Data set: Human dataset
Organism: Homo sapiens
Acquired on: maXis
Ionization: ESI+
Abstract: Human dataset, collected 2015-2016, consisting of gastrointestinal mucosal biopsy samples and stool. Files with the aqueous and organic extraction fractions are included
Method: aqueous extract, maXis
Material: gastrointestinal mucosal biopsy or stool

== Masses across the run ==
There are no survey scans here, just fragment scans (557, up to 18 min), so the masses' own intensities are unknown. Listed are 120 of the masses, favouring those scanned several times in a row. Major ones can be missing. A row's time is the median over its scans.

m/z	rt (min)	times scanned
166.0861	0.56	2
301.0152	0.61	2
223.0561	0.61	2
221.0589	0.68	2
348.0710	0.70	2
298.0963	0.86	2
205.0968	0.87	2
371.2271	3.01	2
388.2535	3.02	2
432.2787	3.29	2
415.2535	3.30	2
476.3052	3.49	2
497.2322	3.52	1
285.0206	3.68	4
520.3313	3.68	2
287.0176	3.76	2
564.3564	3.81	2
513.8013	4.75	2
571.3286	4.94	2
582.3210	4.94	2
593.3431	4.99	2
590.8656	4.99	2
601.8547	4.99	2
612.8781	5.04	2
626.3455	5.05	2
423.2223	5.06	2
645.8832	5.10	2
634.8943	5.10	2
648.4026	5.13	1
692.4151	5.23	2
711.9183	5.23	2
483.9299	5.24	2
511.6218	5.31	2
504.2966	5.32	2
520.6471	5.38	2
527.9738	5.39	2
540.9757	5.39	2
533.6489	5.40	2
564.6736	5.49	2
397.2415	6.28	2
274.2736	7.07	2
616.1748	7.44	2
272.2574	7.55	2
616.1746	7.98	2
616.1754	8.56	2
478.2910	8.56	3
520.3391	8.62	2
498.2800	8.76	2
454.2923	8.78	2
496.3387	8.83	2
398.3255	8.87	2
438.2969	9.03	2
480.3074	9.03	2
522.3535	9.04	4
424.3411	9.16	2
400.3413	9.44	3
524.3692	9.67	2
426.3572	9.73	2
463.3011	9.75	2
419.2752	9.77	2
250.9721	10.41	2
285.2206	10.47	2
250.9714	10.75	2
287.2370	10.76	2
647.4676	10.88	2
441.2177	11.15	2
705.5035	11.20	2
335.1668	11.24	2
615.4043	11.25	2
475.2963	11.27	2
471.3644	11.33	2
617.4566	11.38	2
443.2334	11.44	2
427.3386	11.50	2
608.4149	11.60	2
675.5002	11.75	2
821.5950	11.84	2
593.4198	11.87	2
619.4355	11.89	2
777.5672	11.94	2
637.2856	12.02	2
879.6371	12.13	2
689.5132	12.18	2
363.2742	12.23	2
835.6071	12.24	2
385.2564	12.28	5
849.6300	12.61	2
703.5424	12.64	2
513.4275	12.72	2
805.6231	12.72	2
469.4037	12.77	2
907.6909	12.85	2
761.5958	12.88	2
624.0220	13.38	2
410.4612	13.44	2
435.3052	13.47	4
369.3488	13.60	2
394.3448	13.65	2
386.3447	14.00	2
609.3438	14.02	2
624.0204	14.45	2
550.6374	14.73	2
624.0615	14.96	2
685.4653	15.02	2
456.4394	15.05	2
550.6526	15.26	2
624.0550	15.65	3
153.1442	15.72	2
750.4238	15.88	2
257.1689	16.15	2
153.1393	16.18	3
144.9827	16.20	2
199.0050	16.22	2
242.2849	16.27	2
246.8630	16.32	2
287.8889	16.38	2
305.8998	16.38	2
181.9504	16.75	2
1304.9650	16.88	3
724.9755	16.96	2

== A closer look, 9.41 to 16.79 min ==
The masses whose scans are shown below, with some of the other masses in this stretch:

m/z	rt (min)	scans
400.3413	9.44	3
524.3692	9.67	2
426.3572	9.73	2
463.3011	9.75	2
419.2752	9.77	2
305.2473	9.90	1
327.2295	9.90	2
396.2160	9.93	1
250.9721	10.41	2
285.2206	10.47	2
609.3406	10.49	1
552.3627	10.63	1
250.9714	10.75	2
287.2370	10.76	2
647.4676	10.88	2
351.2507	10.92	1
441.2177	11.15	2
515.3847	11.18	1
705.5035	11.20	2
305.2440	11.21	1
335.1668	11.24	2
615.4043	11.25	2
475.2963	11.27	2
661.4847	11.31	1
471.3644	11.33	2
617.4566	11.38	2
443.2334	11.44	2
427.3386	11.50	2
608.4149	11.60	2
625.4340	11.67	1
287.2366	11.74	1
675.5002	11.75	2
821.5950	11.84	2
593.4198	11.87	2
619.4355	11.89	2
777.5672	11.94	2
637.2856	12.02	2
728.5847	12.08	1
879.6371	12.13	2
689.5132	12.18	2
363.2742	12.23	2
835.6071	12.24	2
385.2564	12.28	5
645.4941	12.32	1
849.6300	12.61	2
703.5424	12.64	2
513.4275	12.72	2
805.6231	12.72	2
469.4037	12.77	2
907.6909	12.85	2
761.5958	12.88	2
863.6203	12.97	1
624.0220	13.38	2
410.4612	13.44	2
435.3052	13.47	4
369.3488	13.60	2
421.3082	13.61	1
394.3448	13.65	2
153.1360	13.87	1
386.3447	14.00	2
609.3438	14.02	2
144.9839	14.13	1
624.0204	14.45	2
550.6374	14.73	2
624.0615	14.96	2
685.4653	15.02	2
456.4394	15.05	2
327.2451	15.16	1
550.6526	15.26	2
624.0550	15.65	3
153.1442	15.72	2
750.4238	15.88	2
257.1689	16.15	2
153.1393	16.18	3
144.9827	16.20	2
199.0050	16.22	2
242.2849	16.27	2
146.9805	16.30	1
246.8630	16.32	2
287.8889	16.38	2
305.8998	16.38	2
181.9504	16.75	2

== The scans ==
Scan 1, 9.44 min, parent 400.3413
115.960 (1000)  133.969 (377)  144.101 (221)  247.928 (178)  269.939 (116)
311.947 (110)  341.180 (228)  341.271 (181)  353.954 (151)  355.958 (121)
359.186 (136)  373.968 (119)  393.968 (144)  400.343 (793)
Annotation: Tentative composition C23H46NO4+. Much of the strong signal is not assigned to this ion.

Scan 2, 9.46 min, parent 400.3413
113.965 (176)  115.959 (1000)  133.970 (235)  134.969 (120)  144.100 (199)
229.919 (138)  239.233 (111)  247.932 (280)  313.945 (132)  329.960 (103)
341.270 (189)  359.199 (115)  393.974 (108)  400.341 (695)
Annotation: Tentative composition C23H46NO4+. Much of the strong signal is not assigned to this ion.

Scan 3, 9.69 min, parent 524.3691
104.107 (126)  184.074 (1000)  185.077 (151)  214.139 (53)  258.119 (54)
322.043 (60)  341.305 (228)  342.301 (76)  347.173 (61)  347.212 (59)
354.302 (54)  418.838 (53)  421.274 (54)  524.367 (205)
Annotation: Fragments are those of a lysophosphatidylcholine. Mass fits LPC 18:0, C26H54NO7P, as [M+H]+.
Assigned peaks:
  104.107 C5H14NO+
  341.305 C21H41O3+
  342.301 C20H40NO3+
  524.367 C26H55NO7P+ precursor

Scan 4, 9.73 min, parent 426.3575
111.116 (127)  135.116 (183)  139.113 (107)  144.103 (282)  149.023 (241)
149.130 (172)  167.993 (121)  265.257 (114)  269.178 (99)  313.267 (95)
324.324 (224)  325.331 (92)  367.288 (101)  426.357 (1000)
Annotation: Tentative composition C25H48NO4+.

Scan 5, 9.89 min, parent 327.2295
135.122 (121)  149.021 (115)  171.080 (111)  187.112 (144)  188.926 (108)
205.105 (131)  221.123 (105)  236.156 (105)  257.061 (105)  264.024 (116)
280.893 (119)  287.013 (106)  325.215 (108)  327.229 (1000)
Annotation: Ion formula C20H32NaO2+; adduct and structure open. Another ion of the same compound would help confirm this.

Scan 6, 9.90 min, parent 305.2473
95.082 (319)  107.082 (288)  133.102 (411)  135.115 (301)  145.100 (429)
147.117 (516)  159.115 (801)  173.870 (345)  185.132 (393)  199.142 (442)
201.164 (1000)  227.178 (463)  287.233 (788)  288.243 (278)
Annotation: Ion formula C20H33O2+; adduct and structure open. Much of the strong signal is not assigned to this ion.

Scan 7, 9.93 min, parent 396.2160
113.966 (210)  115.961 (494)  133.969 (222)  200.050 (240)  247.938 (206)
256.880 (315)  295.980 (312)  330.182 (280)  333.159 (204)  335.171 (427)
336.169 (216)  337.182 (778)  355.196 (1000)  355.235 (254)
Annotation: Tentative composition C24H30NO4+. Much of the strong signal is not assigned to this ion.

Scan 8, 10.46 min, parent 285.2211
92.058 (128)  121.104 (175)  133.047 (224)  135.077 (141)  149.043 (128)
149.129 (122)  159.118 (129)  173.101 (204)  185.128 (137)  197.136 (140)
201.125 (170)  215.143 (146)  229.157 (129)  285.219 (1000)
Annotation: Tentative composition C20H29O+. A better scan would help confirm this.

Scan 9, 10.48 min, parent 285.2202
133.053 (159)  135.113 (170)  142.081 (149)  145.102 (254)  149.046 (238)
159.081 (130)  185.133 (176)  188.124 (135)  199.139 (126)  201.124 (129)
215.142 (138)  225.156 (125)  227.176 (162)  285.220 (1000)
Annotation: Tentative composition C20H29O+. Much of the strong signal is not assigned to this ion.

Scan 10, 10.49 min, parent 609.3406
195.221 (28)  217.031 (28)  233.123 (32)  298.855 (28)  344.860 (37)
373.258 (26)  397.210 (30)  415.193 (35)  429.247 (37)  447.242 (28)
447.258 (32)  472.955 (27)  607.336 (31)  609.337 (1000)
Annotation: Tentative composition C34H50NaO8+. Another ion of the same compound would help confirm this.

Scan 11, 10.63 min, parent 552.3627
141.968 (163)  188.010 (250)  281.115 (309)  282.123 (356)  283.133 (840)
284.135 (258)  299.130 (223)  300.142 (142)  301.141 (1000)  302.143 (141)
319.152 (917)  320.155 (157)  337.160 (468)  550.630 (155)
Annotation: Tentative formulas, best first: C29H50N3O7+, score 0.13. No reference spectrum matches.

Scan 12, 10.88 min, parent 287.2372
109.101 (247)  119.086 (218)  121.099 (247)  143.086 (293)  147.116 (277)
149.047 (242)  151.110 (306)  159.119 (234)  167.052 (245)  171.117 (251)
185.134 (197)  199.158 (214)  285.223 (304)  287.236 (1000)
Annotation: Tentative composition C20H31O+. Much of the strong signal is not assigned to this ion.

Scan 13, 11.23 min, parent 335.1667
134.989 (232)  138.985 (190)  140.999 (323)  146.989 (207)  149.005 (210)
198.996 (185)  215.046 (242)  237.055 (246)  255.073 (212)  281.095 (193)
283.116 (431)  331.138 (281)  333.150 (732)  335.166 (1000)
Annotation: Tentative formulas, best first: C19H27O3S+, score 0.10. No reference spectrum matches.

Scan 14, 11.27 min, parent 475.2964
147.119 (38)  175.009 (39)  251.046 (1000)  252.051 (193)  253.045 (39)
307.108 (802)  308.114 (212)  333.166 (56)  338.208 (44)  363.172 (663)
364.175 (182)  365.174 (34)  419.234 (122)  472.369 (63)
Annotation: Ion C28H44O4P+, likely [M+H]+ of C28H43O4P; structure open. Class: Organic phosphoric acids and derivatives.
Possible structures for C28H43O4P [M+H]+ (probability):
  bis(2,4-ditert-butylphenyl) hydrogen phosphate, CC(C)(C)c1ccc(OP(=O)(O)Oc2ccc(C(C)(C)C)cc2C(C)(C)C)c(C(C)(C)C)c1: 40%
  not listed: 60%
Assigned peaks:
  251.046 C12H12O4P+
  307.108 C16H20O4P+
  363.172 C20H28O4P+
  419.234 C24H36O4P+

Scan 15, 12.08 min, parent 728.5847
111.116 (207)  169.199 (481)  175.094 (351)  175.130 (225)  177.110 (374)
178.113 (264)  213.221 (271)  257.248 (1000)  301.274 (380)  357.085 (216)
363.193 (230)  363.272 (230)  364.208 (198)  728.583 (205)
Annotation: Small ions: 111.116 C8H15+. No confident formula. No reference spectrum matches.

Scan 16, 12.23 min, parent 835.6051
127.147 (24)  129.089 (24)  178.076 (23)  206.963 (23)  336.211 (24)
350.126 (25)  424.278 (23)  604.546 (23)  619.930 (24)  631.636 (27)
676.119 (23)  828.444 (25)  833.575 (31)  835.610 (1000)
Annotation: Tentative composition C48H85NO8P+. The selected precursor is its M+1 isotope peak.

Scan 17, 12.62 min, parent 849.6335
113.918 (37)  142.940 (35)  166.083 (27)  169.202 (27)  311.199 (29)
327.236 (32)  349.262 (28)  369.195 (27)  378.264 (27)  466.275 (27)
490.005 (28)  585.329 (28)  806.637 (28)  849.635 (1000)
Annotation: Tentative composition C48H91NaO8P+. Another ion of the same compound would help confirm this.

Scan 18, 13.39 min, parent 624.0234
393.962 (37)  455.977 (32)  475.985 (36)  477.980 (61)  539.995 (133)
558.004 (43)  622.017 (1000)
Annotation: Reads as inorganic or metal-containing ion.

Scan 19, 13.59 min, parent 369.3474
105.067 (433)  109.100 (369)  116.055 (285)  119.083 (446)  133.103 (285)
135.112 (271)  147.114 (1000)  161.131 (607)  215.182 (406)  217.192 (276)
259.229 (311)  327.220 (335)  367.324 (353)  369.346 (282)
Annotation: Ion formula C27H45+; adduct and structure open. A better scan would help confirm this. Much of the strong signal is not assigned to this ion.

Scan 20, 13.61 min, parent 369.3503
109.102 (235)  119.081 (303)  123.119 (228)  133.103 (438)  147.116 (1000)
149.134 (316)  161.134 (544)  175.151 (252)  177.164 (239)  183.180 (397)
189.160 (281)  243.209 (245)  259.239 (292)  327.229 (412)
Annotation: Ion formula C27H45+; adduct and structure open. Much of the strong signal is not assigned to this ion.

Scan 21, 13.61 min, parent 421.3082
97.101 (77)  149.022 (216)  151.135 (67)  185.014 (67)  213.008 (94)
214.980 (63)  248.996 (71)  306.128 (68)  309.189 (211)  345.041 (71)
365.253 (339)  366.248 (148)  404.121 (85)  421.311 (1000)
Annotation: Small ions: 97.101 C7H13+. No confident formula. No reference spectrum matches.

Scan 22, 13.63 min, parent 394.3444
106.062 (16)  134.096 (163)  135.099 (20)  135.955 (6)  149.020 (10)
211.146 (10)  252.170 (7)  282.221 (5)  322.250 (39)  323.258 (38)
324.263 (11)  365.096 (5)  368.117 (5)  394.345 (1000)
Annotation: [M+H]+ of C28H43N; best candidate, uncertain: DODPA, CC(C)(C)CC(C)(C)c1ccc(Nc2ccc(C(C)(C)CC(C)(C)C)cc2)cc1. Class: Benzene and substituted derivatives.
Possible structures for C28H43N [M+H]+ (probability):
  DODPA, CC(C)(C)CC(C)(C)c1ccc(Nc2ccc(C(C)(C)CC(C)(C)C)cc2)cc1: 57%
  CCCCCC(C)(C)c1ccc(Nc2ccc(C(C)(C)CCCCC)cc2)cc1: 12%
  CCC(C)(C)C(C)(C)c1ccc(Nc2ccc(C(C)(C)C(C)(C)CC)cc2)cc1: 4%
  not listed: 27%
Assigned peaks:
  134.096 C9H12N+
  211.146 C16H19+
  322.250 C23H32N+
  394.345 C28H44N+ precursor

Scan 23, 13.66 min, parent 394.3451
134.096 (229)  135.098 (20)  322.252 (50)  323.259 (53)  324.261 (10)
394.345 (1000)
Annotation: [M+H]+ of C28H43N; best candidate, uncertain: DODPA, CC(C)(C)CC(C)(C)c1ccc(Nc2ccc(C(C)(C)CC(C)(C)C)cc2)cc1.
Possible structures for C28H43N [M+H]+ (probability):
  DODPA, CC(C)(C)CC(C)(C)c1ccc(Nc2ccc(C(C)(C)CC(C)(C)C)cc2)cc1: 57%
  CCCCCC(C)(C)c1ccc(Nc2ccc(C(C)(C)CCCCC)cc2)cc1: 12%
  CCC(C)(C)C(C)(C)c1ccc(Nc2ccc(C(C)(C)C(C)(C)CC)cc2)cc1: 4%
  not listed: 27%
Assigned peaks:
  134.096 C9H12N+
  322.252 C23H32N+
  394.345 C28H44N+ precursor

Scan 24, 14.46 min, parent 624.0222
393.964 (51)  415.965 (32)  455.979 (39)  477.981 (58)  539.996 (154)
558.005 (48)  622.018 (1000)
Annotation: Reads as inorganic or metal-containing ion. A better scan would help confirm this.

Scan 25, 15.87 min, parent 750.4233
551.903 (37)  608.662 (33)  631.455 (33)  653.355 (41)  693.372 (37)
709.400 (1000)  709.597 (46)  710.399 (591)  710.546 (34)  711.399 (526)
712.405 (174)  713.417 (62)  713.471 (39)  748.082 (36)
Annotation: Tentative formulas, best first: C36H64NO15+, score 0.11. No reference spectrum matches.

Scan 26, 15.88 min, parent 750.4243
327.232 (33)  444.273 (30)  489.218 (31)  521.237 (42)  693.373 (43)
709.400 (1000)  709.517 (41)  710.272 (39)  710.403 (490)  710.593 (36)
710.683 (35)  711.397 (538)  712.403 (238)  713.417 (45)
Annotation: Tentative formulas, best first: C36H64NO15+, score 0.25. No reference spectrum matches.

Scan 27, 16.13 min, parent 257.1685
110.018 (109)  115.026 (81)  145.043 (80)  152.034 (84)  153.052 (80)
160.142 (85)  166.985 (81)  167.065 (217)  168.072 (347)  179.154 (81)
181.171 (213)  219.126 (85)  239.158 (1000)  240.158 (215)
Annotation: Losses from the precursor: H2O to 239.158. Tentative formulas, best first: C13H25N2OS+, score 0.57. The first would be C13H24N2OS as [M+H]+. Under C13H25N2OS+: fragments: 239.158 C13H23N2S+, 181.171 C11H21N2+, 179.154 C11H19N2+, 145.043 C5H9N2OS+. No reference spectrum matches.

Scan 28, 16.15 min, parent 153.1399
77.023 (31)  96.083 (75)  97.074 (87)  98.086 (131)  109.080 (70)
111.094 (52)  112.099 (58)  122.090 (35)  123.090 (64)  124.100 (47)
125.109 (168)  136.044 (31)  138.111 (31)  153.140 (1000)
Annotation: Losses from the precursor: C2H4 to 125.109, C3H6 to 111.094. No confident formula. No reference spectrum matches.

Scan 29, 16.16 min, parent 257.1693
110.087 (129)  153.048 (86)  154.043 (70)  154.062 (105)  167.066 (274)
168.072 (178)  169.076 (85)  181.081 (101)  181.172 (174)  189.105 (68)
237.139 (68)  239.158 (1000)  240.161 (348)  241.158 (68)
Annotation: Losses from the precursor: H2O to 239.158. No confident formula. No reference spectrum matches.

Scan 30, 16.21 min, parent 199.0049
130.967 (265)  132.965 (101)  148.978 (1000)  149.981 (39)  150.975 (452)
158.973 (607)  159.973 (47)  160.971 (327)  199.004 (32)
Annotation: Reads as inorganic or metal-containing ion.

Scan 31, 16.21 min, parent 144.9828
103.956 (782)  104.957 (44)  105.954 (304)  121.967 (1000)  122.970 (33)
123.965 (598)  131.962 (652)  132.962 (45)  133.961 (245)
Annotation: Reads as inorganic or metal-containing ion.

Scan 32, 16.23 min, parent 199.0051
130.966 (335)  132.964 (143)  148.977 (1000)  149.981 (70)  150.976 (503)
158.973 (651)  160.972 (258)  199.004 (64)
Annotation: Reads as inorganic or metal-containing ion.

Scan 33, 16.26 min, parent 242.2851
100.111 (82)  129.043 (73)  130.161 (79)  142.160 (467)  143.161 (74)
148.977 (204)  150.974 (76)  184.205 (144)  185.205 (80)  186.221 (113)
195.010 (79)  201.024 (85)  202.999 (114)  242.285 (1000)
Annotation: [M]+ of C16H36N; best candidate, uncertain: Tetrabutylammonium, CCCC[N+](CCCC)(CCCC)CCCC.

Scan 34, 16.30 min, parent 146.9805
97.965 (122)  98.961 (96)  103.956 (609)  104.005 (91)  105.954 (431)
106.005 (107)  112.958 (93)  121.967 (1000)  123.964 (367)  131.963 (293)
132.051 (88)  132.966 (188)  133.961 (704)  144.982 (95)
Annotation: Reads as inorganic or metal-containing ion.

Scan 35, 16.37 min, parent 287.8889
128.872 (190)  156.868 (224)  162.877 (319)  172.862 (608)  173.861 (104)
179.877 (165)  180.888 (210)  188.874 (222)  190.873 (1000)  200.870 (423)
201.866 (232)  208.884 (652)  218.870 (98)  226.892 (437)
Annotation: Reads as inorganic or metal-containing ion. A better scan would help confirm this.

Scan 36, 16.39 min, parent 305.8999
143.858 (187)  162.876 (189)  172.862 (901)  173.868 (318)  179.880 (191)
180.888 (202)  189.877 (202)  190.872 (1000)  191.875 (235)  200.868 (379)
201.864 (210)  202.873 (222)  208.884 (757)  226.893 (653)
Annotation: Reads as inorganic or metal-containing ion.

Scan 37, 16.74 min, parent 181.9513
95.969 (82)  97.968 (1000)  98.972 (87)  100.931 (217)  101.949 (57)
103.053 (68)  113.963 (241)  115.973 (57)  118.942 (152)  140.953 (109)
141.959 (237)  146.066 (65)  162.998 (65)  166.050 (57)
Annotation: Reads as inorganic or metal-containing ion.

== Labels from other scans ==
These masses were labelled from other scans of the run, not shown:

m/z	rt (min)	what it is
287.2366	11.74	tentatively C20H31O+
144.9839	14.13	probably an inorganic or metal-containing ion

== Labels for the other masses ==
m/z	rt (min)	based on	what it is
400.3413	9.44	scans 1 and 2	tentatively C23H46NO4+ (the spectrum may be mixed)
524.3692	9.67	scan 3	LPC 18:0, C26H54NO7P [M+H]+
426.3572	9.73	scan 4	tentatively C25H48NO4+
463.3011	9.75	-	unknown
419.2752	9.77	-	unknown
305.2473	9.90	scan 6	probably C20H33O2+ (the spectrum may be mixed)
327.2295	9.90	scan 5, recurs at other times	probably C20H32NaO2+ (perhaps background, or a peak's tail)
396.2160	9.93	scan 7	tentatively C24H30NO4+ (the spectrum may be mixed)
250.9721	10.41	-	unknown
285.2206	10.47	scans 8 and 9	tentatively C20H29O+
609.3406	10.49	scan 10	tentatively C34H50NaO8+
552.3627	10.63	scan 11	unknown
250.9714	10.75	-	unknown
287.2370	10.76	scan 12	tentatively C20H31O+ (the spectrum may be mixed)
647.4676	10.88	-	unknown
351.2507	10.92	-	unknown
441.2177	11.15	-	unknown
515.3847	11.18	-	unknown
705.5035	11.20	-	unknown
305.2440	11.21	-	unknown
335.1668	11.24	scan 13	unknown
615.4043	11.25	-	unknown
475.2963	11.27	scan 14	probably C28H43O4P [M+H]+
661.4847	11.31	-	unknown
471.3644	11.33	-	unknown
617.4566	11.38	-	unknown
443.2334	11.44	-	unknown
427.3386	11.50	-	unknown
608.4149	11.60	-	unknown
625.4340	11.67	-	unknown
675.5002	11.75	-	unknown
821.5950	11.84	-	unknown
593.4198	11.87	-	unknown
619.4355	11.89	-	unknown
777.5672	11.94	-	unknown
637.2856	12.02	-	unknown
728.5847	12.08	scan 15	unknown
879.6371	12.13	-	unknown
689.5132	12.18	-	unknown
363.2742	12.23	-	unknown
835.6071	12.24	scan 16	perhaps an isotope peak of C48H85NO8P+
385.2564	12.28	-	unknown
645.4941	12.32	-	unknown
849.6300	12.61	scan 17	tentatively C48H91NaO8P+
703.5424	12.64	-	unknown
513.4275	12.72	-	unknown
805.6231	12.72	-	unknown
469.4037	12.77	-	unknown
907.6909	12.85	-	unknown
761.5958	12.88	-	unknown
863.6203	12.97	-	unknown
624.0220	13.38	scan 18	probably an inorganic or metal-containing ion
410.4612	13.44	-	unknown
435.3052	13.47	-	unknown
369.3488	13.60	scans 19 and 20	probably C27H45+ (the spectrum may be mixed)
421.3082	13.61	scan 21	unknown
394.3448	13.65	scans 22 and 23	tentatively DODPA, C28H43N [M+H]+, usually a lab contaminant
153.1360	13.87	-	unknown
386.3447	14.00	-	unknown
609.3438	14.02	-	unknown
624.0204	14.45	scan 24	probably an inorganic or metal-containing ion
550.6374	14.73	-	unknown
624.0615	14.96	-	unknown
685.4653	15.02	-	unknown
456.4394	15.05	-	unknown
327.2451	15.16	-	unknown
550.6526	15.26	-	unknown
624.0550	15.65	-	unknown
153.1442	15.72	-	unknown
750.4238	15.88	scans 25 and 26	unknown
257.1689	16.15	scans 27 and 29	unknown
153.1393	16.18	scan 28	unknown
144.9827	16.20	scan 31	probably an inorganic or metal-containing ion
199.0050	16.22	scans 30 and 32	probably an inorganic or metal-containing ion
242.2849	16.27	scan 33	tentatively Tetrabutylammonium, C16H36N [M]+, usually a lab contaminant
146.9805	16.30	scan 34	probably an inorganic or metal-containing ion
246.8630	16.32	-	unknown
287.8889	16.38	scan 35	probably an inorganic or metal-containing ion
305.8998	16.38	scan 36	probably an inorganic or metal-containing ion
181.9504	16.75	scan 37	probably an inorganic or metal-containing ion